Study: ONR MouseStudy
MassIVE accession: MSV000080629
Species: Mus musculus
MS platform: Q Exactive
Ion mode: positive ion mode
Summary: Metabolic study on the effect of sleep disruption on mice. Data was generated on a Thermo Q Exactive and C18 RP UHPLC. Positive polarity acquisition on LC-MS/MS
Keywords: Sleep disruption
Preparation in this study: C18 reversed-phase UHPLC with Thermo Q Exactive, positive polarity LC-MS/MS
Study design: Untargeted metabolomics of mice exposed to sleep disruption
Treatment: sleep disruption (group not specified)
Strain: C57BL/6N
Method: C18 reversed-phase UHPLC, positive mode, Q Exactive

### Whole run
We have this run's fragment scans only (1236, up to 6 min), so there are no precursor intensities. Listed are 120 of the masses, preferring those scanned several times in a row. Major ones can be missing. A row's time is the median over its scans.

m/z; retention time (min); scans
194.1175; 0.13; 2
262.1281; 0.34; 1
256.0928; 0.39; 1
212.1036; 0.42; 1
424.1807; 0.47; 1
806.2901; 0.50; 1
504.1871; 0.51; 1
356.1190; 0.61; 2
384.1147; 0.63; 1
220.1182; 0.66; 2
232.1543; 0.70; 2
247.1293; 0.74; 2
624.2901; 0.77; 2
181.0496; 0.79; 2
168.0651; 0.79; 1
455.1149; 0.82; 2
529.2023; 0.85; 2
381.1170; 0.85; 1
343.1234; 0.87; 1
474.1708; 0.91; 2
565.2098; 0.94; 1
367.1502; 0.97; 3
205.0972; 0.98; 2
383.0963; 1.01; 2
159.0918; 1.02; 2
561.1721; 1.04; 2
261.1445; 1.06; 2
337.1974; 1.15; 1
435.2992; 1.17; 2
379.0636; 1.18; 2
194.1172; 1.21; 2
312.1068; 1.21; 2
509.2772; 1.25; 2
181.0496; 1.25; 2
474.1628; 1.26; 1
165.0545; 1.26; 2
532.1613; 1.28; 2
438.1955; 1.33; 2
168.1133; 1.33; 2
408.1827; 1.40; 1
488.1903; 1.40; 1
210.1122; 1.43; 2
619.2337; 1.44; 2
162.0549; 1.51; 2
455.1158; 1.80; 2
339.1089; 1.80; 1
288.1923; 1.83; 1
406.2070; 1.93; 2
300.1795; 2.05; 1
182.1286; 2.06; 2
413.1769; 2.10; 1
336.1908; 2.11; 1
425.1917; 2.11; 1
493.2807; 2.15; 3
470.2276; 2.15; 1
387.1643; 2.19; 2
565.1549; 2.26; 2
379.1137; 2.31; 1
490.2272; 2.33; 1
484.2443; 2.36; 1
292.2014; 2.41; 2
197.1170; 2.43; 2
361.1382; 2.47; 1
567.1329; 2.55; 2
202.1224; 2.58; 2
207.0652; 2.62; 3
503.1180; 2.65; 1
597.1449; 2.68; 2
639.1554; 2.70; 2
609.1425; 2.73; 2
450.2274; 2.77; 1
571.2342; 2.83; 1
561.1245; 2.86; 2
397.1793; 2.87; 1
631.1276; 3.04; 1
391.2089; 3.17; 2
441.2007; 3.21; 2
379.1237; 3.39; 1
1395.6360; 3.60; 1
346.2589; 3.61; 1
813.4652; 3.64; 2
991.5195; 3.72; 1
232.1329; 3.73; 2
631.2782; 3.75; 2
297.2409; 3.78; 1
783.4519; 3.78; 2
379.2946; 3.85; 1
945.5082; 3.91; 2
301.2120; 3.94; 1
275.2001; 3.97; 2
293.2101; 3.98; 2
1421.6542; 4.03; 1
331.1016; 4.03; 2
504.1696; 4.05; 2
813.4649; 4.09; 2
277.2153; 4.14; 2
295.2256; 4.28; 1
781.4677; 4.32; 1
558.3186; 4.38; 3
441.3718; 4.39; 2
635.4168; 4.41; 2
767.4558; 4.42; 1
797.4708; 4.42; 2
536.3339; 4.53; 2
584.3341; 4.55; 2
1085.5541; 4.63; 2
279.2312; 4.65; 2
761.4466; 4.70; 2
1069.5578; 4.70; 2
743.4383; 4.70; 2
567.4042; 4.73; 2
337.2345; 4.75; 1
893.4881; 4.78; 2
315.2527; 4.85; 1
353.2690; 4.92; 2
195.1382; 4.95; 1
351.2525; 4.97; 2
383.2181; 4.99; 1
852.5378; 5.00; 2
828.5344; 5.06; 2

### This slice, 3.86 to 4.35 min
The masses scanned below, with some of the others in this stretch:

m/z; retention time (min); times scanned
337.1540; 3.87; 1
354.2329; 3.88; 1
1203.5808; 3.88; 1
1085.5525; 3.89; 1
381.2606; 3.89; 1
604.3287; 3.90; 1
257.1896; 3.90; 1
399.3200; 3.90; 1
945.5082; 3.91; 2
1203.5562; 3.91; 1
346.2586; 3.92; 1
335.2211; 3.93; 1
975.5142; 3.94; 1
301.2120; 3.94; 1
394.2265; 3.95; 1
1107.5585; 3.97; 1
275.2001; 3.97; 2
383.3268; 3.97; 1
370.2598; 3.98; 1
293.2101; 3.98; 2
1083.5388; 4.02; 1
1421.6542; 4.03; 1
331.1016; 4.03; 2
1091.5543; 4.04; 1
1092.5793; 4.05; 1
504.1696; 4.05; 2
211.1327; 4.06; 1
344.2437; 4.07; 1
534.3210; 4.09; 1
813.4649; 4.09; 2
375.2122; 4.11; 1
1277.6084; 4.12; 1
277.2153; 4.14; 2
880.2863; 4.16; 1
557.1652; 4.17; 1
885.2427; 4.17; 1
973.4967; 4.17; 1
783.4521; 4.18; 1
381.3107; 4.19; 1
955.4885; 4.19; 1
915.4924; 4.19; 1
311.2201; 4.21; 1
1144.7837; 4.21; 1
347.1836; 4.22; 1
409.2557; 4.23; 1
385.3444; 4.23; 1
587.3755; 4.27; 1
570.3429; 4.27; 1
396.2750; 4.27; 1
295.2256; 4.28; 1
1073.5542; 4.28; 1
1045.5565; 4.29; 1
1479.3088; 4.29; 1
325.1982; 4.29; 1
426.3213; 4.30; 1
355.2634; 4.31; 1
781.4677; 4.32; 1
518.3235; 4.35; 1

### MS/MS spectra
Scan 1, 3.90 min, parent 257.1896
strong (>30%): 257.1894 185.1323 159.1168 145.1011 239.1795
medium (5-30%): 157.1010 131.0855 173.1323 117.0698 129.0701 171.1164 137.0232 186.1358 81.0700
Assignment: The ion is C18H25O+.
Annotated peaks:
  81.0700 = C6H9+ loss of C12H16O
  117.0698 = C9H9+ loss of C9H16O
  129.0701 = C10H9+ loss of C8H16O
  131.0855 = C10H11+ loss of C8H14O
  145.1011 = C11H13+ loss of C7H12O
  157.1010 = C12H13+ loss of C6H12O
  159.1168 = C12H15+ loss of C6H10O
  171.1164 = C13H15+ loss of C5H10O
  173.1323 = C13H17+ loss of C5H8O
  185.1323 = C14H17+ loss of C4H8O
  239.1795 = C18H23+ loss of H2O
  257.1894 = precursor

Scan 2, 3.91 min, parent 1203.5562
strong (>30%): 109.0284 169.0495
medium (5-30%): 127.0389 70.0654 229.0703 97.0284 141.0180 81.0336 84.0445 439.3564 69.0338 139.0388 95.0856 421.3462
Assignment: Ion formula probably C59H75N14O14+.
Annotated peaks:
  69.0338 = C4H5O+
  70.0654 = C4H8N+
  81.0336 = C5H5O+
  84.0445 = C4H6NO+
  95.0856 = C7H11+
  97.0284 = C5H5O2+
  109.0284 = C6H5O2+
  127.0389 = C6H7O3+
  139.0388 = C7H7O3+
  141.0180 = C6H5O4+
  169.0495 = C8H9O4+
  421.3462 = C30H45O+

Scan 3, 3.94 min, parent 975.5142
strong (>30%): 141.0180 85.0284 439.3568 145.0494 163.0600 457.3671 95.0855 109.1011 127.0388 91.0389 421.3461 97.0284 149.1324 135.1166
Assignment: The ion is C48H79O20+.
Annotated peaks:
  85.0284 = C4H5O2+
  91.0389 = C3H7O3+
  95.0855 = C7H11+
  97.0284 = C5H5O2+
  109.1011 = C8H13+
  127.0388 = C6H7O3+
  135.1166 = C10H15+
  141.0180 = C6H5O4+
  145.0494 = C6H9O4+
  149.1324 = C11H17+
  163.0600 = C6H11O5+
  421.3461 = C30H45O+
  439.3568 = C30H47O2+
  457.3671 = C30H49O3+

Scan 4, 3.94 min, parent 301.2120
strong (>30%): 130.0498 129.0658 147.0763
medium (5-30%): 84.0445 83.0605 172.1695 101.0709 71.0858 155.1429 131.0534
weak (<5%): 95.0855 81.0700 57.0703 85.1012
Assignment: Level 2: Gln-C10:0 | C15H28N2O4 | [M+H]+ | CCCCCCCCCC(=O)NC(CCC(N)=O)C(=O)O.
Annotated peaks:
  57.0703 = C4H9+ (piece *CCCC)
  71.0858 = C5H11+ (piece *CCCCC)
  81.0700 = C6H9+
  83.0605 = C4H7N2+
  84.0445 = C4H6NO+
  85.1012 = C6H13+ (piece *CCCCCC)
  95.0855 = C7H11+
  101.0709 = C4H9N2O+
  129.0658 = C5H9N2O2+ loss of C10H20O2
  130.0498 = C5H8NO3+ (piece *C(CCC(N)=O)C(=O)O)
  147.0763 = C5H11N2O3+ (piece *NC(CCC(N)=O)C(=O)O)
  155.1429 = C10H19O+ (piece *C(=O)CCCCCCCCC)
  172.1695 = C10H22NO+ (piece *NC(=O)CCCCCCCCC)

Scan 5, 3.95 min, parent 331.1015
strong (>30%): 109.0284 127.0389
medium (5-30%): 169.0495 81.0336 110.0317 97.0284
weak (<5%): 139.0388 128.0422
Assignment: The ion is C14H19O9+. Likely class: Carboxylic acids and derivatives.
Ranked candidates for C14H20O10 [M+H-H2O]+:
  CC(=O)OCC1OC(O)C(OC(C)=O)C(OC(C)=O)C1OC(C)=O, p=0.18
  other, p=0.82
Annotated peaks:
  81.0336 = C5H5O+
  97.0284 = C5H5O2+
  109.0284 = C6H5O2+
  127.0389 = C6H7O3+
  139.0388 = C7H7O3+ loss of C7H12O6
  169.0495 = C8H9O4+ loss of C6H10O5

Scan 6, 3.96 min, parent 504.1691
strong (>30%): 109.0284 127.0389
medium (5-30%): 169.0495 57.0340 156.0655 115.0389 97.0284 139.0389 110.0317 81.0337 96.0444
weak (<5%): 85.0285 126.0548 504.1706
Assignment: Ion formula probably C21H30NO13+. Likely class: Carboxylic acids and derivatives.
Annotated peaks:
  57.0340 = C3H5O+
  81.0337 = C5H5O+
  85.0285 = C4H5O2+
  96.0444 = C5H6NO+
  97.0284 = C5H5O2+
  109.0284 = C6H5O2+
  115.0389 = C5H7O3+
  127.0389 = C6H7O3+
  139.0389 = C7H7O3+
  156.0655 = C7H10NO3+
  169.0495 = C8H9O4+
  504.1706 = precursor

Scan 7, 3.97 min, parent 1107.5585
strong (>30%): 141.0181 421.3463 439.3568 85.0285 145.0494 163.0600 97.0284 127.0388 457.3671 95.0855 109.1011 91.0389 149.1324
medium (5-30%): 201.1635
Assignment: Tentatively CC1(C)CC2C3=CCC4C5(C)CCC(OC6OC(C(=O)O)C(O)C(O)C6OC6OC(CO)C(O)C(O)C6OC6OC(CO)C(O)C(O)C6O)C(C)(CO)C5CCC4(C)C3(C)CCC2(C)C(OC2OCC(O)C(O)C2O)C1O or a related isomer (C53H86O24, [M+H]+). Likely class: Prenol lipids.
Annotated peaks:
  85.0285 = C4H5O2+
  91.0389 = C3H7O3+
  95.0855 = C7H11+
  97.0284 = C5H5O2+
  109.1011 = C8H13+
  127.0388 = C6H7O3+
  141.0181 = C6H5O4+
  145.0494 = C6H9O4+
  149.1324 = C11H17+
  163.0600 = C6H11O5+
  201.1635 = C15H21+
  421.3463 = C30H45O+
  439.3568 = C30H47O2+
  457.3671 = C30H49O3+

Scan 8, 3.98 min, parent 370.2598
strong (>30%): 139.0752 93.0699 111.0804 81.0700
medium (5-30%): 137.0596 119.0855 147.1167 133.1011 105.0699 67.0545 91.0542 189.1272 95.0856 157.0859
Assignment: The ion is C20H36NO5+.
Annotated peaks:
  67.0545 = C5H7+
  81.0700 = C6H9+
  91.0542 = C7H7+
  93.0699 = C7H9+
  95.0856 = C7H11+
  105.0699 = C8H9+
  111.0804 = C7H11O+
  119.0855 = C9H11+
  133.1011 = C10H13+
  137.0596 = C8H9O2+
  139.0752 = C8H11O2+
  147.1167 = C11H15+
  157.0859 = C8H13O3+
  189.1272 = C13H17O+

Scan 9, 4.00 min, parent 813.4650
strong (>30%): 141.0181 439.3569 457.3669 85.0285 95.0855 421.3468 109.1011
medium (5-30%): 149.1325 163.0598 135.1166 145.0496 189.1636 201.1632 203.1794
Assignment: By mass alone: 149.1325 C11H17+, 135.1166 C10H15+, 109.1011 C8H13+, 95.0855 C7H11+, 85.0285 C4H5O2+.

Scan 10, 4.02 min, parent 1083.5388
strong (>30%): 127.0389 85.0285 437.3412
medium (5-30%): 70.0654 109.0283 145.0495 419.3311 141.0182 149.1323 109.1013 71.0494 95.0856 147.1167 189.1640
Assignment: By mass alone: 149.1323 C11H17+, 147.1167 C11H15+, 109.1013 C8H13+, 95.0856 C7H11+, 85.0285 C4H5O2+, 71.0494 C4H7O+, 70.0654 C4H8N+. Possible markers: 70.0654 (proline immonium).

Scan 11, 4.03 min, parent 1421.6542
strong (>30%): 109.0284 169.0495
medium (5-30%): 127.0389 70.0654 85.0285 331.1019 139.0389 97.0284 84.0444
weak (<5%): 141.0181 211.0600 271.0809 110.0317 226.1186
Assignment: By mass alone: 85.0285 C4H5O2+, 84.0444 C4H6NO+, 70.0654 C4H8N+.

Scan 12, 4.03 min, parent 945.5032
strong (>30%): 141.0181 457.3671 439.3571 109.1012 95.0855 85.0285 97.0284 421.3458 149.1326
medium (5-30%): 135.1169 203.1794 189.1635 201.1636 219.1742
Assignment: By mass alone: 149.1326 C11H17+, 135.1169 C10H15+, 109.1012 C8H13+, 95.0855 C7H11+, 85.0285 C4H5O2+.

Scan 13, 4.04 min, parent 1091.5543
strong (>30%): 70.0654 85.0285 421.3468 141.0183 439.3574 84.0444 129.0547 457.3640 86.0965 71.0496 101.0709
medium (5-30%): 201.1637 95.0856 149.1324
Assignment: By mass alone: 149.1324 C11H17+, 129.0547 C6H9O3+, 101.0709 C4H9N2O+, 95.0856 C7H11+, 86.0965 C5H12N+, 85.0285 C4H5O2+, 84.0444 C4H6NO+, 71.0496 C4H7O+, 70.0654 C4H8N+. Possible markers: 86.0965 (leucine or isoleucine immonium), 84.0444 (glutamate or glutamine fragment), 70.0654 (proline immonium).

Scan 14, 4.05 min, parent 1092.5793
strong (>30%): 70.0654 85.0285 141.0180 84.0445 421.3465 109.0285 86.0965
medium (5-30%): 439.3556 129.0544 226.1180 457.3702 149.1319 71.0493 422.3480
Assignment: By mass alone: 149.1319 C11H17+, 109.0285 C6H5O2+, 86.0965 C5H12N+, 85.0285 C4H5O2+, 84.0445 C4H6NO+, 71.0493 C4H7O+, 70.0654 C4H8N+. Possible markers: 86.0965 (leucine or isoleucine immonium), 84.0445 (glutamate or glutamine fragment), 70.0654 (proline immonium).

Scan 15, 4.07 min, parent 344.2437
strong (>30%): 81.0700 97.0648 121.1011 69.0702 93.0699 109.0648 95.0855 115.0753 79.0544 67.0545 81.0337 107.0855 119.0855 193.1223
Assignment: Likely formula C18H30O5 ([M+NH4]+, ion C18H34NO5+).
Annotated peaks:
  67.0545 = C5H7+
  69.0702 = C5H9+
  79.0544 = C6H7+
  81.0337 = C5H5O+
  81.0700 = C6H9+
  93.0699 = C7H9+
  95.0855 = C7H11+
  97.0648 = C6H9O+
  107.0855 = C8H11+
  109.0648 = C7H9O+
  115.0753 = C6H11O2+
  119.0855 = C9H11+
  121.1011 = C9H13+

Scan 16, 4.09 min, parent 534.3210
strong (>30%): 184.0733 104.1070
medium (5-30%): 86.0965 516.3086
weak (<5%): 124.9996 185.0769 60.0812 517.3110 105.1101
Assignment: Likely the lipid PC 18:2 (C26H48NO8P, [M+H]+).
Annotated peaks:
  86.0965 = C5H12N+
  104.1070 = C5H14NO+
  124.9996 = C2H6O4P+
  184.0733 = C5H15NO4P+
  516.3086 = C26H47NO7P+ loss of H2O

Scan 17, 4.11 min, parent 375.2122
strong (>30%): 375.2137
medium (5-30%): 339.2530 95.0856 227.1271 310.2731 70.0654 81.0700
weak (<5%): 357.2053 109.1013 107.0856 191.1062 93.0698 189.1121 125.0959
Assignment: By mass alone: 109.1013 C8H13+, 107.0856 C8H11+, 95.0856 C7H11+, 93.0698 C7H9+, 81.0700 C6H9+, 70.0654 C4H8N+. Possible markers: 70.0654 (proline immonium).

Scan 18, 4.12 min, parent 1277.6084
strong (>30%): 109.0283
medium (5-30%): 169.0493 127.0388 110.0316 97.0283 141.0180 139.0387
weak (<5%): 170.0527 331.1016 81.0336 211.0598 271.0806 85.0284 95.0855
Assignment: The ion is C61H95O28+. What was isolated is the M+2 isotope of that ion.

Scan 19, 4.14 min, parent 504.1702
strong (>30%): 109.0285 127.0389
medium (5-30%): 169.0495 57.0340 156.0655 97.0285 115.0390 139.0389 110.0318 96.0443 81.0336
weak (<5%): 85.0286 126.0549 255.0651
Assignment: Ion formula probably C21H30NO13+. Likely class: Carboxylic acids and derivatives.
Annotated peaks:
  57.0340 = C3H5O+
  81.0336 = C5H5O+
  85.0286 = C4H5O2+
  96.0443 = C5H6NO+
  97.0285 = C5H5O2+
  109.0285 = C6H5O2+
  115.0390 = C5H7O3+
  126.0549 = C6H8NO2+
  127.0389 = C6H7O3+
  139.0389 = C7H7O3+
  156.0655 = C7H10NO3+
  169.0495 = C8H9O4+

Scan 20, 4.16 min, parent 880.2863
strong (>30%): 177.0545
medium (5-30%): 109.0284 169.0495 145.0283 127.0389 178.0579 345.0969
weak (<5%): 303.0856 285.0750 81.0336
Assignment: Tentatively COc1cc(C=CC(=O)OCC2OC(COC(C)=O)(OC3OC(COC(C)=O)C(O)C(OC(C)=O)C3OC(C)=O)C(OC(=O)C=Cc3ccc(O)c(OC)c3)C2O)ccc1O or a related isomer (C40H46O21, [M+NH4]+). Likely class: Carboxylic acids and derivatives.
Annotated peaks:
  109.0284 = C6H5O2+
  127.0389 = C6H7O3+
  145.0283 = C9H5O2+
  169.0495 = C8H9O4+
  177.0545 = C10H9O3+
  303.0856 = C16H15O6+
  345.0969 = C18H17O7+

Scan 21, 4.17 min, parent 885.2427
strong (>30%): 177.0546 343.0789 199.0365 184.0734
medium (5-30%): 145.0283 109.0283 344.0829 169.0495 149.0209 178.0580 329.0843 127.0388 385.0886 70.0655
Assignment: Appears at about the same time as scan 20, and together they fit one molecule, C40H46O21, as [M+NH4]+ there and [M+Na]+ here. From this scan alone: By mass alone: 70.0655 C4H8N+.

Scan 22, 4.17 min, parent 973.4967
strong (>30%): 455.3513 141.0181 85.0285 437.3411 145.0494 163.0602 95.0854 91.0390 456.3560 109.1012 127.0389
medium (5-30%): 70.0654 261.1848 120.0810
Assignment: By mass alone: 120.0810 C8H10N+, 109.1012 C8H13+, 95.0854 C7H11+, 91.0390 C3H7O3+, 85.0285 C4H5O2+, 70.0654 C4H8N+. Possible markers: 120.0810 (phenylalanine immonium), 70.0654 (proline immonium).

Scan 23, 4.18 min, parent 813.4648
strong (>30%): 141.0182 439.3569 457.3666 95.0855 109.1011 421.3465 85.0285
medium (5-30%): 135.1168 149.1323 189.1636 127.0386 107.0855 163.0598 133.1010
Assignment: By mass alone: 149.1323 C11H17+, 135.1168 C10H15+, 133.1010 C10H13+, 109.1011 C8H13+, 107.0855 C8H11+, 95.0855 C7H11+, 85.0285 C4H5O2+.

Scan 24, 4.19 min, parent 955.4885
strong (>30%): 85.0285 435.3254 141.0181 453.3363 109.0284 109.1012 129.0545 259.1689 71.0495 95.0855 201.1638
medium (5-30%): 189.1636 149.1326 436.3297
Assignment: By mass alone: 149.1326 C11H17+, 109.1012 C8H13+, 95.0855 C7H11+, 85.0285 C4H5O2+, 71.0495 C4H7O+.

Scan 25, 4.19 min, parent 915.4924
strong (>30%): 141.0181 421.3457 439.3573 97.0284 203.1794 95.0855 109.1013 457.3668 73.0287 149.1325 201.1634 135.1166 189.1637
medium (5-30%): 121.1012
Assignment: By mass alone: 149.1325 C11H17+, 135.1166 C10H15+, 121.1012 C9H13+, 109.1013 C8H13+, 95.0855 C7H11+, 73.0287 C3H5O2+.

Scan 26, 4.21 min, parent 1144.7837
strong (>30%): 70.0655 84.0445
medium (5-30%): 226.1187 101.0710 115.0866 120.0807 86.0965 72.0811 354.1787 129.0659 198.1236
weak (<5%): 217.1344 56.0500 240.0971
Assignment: Ion formula probably C57H102N13O11+.
Annotated peaks:
  56.0500 = C3H6N+
  70.0655 = C4H8N+
  72.0811 = C4H10N+
  84.0445 = C4H6NO+
  86.0965 = C5H12N+
  101.0710 = C4H9N2O+
  115.0866 = C5H11N2O+
  120.0807 = C8H10N+
  129.0659 = C5H9N2O2+
  198.1236 = C9H16N3O2+
  217.1344 = C13H17N2O+
  226.1187 = C10H16N3O3+
  240.0971 = C10H14N3O4+

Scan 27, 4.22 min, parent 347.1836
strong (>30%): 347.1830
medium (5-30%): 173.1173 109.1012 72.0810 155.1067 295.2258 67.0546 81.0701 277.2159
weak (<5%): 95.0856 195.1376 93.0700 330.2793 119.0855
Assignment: By mass alone: 119.0855 C9H11+, 109.1012 C8H13+, 95.0856 C7H11+, 93.0700 C7H9+, 81.0701 C6H9+, 72.0810 C4H10N+, 67.0546 C5H7+.

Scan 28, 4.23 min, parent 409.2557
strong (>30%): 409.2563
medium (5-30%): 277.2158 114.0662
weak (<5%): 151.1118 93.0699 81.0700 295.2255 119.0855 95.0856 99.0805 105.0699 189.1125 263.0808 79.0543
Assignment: Ion formula probably C21H38NaO6+. Another ion of the same compound would help confirm this.
Annotated peaks:
  79.0543 = C6H7+
  81.0700 = C6H9+
  93.0699 = C7H9+
  95.0856 = C7H11+
  99.0805 = C6H11O+
  105.0699 = C8H9+
  119.0855 = C9H11+
  151.1118 = C10H15O+
  189.1125 = C9H17O4+
  277.2158 = C18H29O2+
  409.2563 = precursor

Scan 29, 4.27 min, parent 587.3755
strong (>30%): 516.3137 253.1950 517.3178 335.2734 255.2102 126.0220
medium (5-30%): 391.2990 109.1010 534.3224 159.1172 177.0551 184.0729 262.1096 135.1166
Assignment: Likely formula C30H51NO7S ([M+NH4]+, ion C30H55N2O7S+). Likely class: Steroids and steroid derivatives.
Annotated peaks:
  109.1010 = C8H13+
  126.0220 = C2H8NO3S+
  135.1166 = C10H15+
  159.1172 = C12H15+
  177.0551 = C10H9O3+
  253.1950 = C19H25+
  255.2102 = C19H27+
  262.1096 = C11H20NO4S+
  335.2734 = C17H39N2O2S+
  516.3137 = C30H46NO4S+
  534.3224 = C30H48NO5S+ loss of 2 H2O + NH3

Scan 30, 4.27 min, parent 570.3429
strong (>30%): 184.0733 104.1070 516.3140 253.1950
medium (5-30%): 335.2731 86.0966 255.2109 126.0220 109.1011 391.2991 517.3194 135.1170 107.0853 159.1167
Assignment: Neutral losses: 3 H2O to 516.3140. By mass alone: 159.1167 C12H15+, 135.1170 C10H15+, 109.1011 C8H13+, 107.0853 C8H11+, 104.1070 C5H14NO+, 86.0966 C5H12N+. Possible markers: 104.1070 (choline).

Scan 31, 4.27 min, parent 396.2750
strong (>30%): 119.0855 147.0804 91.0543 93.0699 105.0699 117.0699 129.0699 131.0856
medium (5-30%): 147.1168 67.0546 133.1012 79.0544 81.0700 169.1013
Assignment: Likely formula C22H34O5 ([M+NH4]+, ion C22H38NO5+).
Annotated peaks:
  67.0546 = C5H7+
  79.0544 = C6H7+
  81.0700 = C6H9+
  91.0543 = C7H7+
  93.0699 = C7H9+
  105.0699 = C8H9+
  117.0699 = C9H9+
  119.0855 = C9H11+
  129.0699 = C10H9+
  131.0856 = C10H11+
  133.1012 = C10H13+
  147.0804 = C10H11O+
  147.1168 = C11H15+
  169.1013 = C13H13+

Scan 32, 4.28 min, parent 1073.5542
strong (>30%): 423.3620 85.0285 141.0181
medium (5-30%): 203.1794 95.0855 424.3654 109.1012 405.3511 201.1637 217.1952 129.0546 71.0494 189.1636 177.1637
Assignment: Tentatively CC1OC(OC2C(O)C(OC3CCC4(C)C(CCC5(C)C4CC=C4C6CC(C)(C)CCC6(C(=O)OC6OC(CO)C(O)C(O)C6OC6OCC(O)C(O)C6O)CCC45C)C3(C)C)OC(C(=O)O)C2O)C(O)C(O)C1O or a related isomer (C53H84O22, [M+H]+).
Annotated peaks:
  71.0494 = C4H7O+
  85.0285 = C4H5O2+
  95.0855 = C7H11+
  109.1012 = C8H13+
  129.0546 = C6H9O3+
  141.0181 = C6H5O4+
  177.1637 = C13H21+
  189.1636 = C14H21+
  201.1637 = C15H21+
  203.1794 = C15H23+
  217.1952 = C16H25+
  405.3511 = C30H45+
  423.3620 = C30H47O+

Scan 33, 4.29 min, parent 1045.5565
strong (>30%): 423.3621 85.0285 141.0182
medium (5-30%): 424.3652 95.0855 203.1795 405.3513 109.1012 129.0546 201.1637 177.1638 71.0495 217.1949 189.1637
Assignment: The ion is C52H85O21+.
Annotated peaks:
  71.0495 = C4H7O+
  85.0285 = C4H5O2+
  95.0855 = C7H11+
  109.1012 = C8H13+
  129.0546 = C6H9O3+
  141.0182 = C6H5O4+
  177.1638 = C13H21+
  189.1637 = C14H21+
  201.1637 = C15H21+
  203.1795 = C15H23+
  217.1949 = C16H25+
  405.3513 = C30H45+
  423.3621 = C30H47O+

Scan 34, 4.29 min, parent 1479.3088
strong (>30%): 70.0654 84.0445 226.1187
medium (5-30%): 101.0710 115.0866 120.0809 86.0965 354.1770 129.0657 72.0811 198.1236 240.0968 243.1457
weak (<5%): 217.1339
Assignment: By mass alone: 129.0657 C5H9N2O2+, 120.0809 C8H10N+, 115.0866 C5H11N2O+, 101.0710 C4H9N2O+, 86.0965 C5H12N+, 84.0445 C4H6NO+, 72.0811 C4H10N+, 70.0654 C4H8N+. Possible markers: 84.0445 (glutamate or glutamine fragment), 70.0654 (proline immonium).

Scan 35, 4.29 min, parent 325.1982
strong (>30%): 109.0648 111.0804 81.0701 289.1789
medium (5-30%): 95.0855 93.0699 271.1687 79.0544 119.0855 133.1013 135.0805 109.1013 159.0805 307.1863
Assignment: Likely formula C18H28O5 ([M+H]+, ion C18H29O5+).
Annotated peaks:
  79.0544 = C6H7+
  81.0701 = C6H9+
  93.0699 = C7H9+
  95.0855 = C7H11+
  109.0648 = C7H9O+
  109.1013 = C8H13+
  111.0804 = C7H11O+
  119.0855 = C9H11+
  133.1013 = C10H13+ loss of C8H16O5
  135.0805 = C9H11O+ loss of C9H18O4
  159.0805 = C11H11O+
  271.1687 = C18H23O2+ loss of 3 H2O
  289.1789 = C18H25O3+ loss of 2 H2O

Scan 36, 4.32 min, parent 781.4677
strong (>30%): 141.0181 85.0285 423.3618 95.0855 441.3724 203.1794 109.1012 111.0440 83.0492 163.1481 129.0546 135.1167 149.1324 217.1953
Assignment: Likely formula C42H68O13 ([M+H]+, ion C42H69O13+).
Annotated peaks:
  83.0492 = C5H7O+
  85.0285 = C4H5O2+
  95.0855 = C7H11+
  109.1012 = C8H13+
  111.0440 = C6H7O2+
  129.0546 = C6H9O3+
  135.1167 = C10H15+
  141.0181 = C6H5O4+
  149.1324 = C11H17+
  163.1481 = C12H19+
  203.1794 = C15H23+
  217.1953 = C16H25+
  423.3618 = C30H47O+
  441.3724 = C30H49O2+

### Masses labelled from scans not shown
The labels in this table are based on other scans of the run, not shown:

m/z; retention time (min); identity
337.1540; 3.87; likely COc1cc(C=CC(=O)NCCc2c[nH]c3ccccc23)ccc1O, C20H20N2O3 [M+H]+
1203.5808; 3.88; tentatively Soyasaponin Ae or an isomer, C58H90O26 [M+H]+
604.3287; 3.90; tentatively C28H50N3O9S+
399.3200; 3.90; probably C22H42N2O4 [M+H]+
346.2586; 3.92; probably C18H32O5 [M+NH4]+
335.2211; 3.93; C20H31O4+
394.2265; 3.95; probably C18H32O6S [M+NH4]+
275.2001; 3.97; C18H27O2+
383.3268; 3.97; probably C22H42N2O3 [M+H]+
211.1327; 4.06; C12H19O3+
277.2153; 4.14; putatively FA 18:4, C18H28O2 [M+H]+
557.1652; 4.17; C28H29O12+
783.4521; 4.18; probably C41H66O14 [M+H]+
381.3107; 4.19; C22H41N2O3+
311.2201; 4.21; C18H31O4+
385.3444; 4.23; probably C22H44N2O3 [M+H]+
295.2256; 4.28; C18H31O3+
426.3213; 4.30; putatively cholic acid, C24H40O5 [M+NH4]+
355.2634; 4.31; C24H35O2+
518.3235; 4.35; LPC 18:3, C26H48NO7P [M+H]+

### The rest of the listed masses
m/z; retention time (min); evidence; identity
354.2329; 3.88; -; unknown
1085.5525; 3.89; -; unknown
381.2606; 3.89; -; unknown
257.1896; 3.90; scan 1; C18H25O+
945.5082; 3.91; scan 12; unknown
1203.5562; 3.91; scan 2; tentatively C59H75N14O14+
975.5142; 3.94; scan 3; C48H79O20+
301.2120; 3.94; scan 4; putatively Gln-C10:0, C15H28N2O4 [M+H]+
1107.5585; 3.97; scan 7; tentatively CC1(C)CC2C3=CCC4C5(C)CCC(OC6OC(C(=O)O)C(O)C(O)C6OC6OC(CO)C(O)C(O)C6OC6OC(CO)C(O)C(O)C6O)C(C)(CO)C5CCC4(C)C3(C)CCC2(C)C(OC2OCC(O)C(O)C2O)C1O or an isomer, C53H86O24 [M+H]+
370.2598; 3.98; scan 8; C20H36NO5+
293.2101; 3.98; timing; probably [M+H-2H2O]+ of the molecule that gives 346.2586 (C18H32O5)
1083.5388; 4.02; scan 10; unknown
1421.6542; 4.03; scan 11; unknown
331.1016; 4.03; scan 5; C14H19O9+
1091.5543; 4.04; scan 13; unknown
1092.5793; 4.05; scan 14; unknown
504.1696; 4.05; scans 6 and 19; tentatively C21H30NO13+
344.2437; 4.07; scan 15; probably C18H30O5 [M+NH4]+
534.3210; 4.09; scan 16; likely PC 18:2, C26H48NO8P [M+H]+
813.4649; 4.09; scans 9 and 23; unknown
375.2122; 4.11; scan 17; unknown
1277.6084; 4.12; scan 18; perhaps an isotope peak of C61H95O28+
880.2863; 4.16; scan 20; tentatively COc1cc(C=CC(=O)OCC2OC(COC(C)=O)(OC3OC(COC(C)=O)C(O)C(OC(C)=O)C3OC(C)=O)C(OC(=O)C=Cc3ccc(O)c(OC)c3)C2O)ccc1O or an isomer, C40H46O21 [M+NH4]+
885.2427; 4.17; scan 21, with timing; probably [M+Na]+ of the molecule that gives 880.2863 (C40H46O21)
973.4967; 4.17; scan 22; unknown
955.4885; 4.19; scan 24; unknown
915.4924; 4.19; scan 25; unknown
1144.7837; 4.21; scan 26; tentatively C57H102N13O11+
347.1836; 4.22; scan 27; unknown
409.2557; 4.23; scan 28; tentatively C21H38NaO6+
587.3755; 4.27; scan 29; probably C30H51NO7S [M+NH4]+
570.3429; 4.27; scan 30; unknown
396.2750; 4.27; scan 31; probably C22H34O5 [M+NH4]+
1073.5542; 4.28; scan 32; tentatively CC1OC(OC2C(O)C(OC3CCC4(C)C(CCC5(C)C4CC=C4C6CC(C)(C)CCC6(C(=O)OC6OC(CO)C(O)C(O)C6OC6OCC(O)C(O)C6O)CCC45C)C3(C)C)OC(C(=O)O)C2O)C(O)C(O)C1O or an isomer, C53H84O22 [M+H]+
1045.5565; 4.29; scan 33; C52H85O21+
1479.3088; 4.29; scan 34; unknown
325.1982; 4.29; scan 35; probably C18H28O5 [M+H]+
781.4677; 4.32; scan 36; probably C42H68O13 [M+H]+

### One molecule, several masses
- At 3.92 min, 2 masses probably come from one molecule, C18H32O5: 346.2586 [M+NH4]+ and 293.2101 [M+H-2H2O]+.
- At 4.16 min, 2 masses probably come from one molecule, tentatively COc1cc(C=CC(=O)OCC2OC(COC(C)=O)(OC3OC(COC(C)=O)C(O)C(OC(C)=O)C3OC(C)=O)C(OC(=O)C=Cc3ccc(O)c(OC)c3)C2O)ccc1O or an isomer (C40H46O21): 880.2863 [M+NH4]+ and 885.2427 [M+Na]+.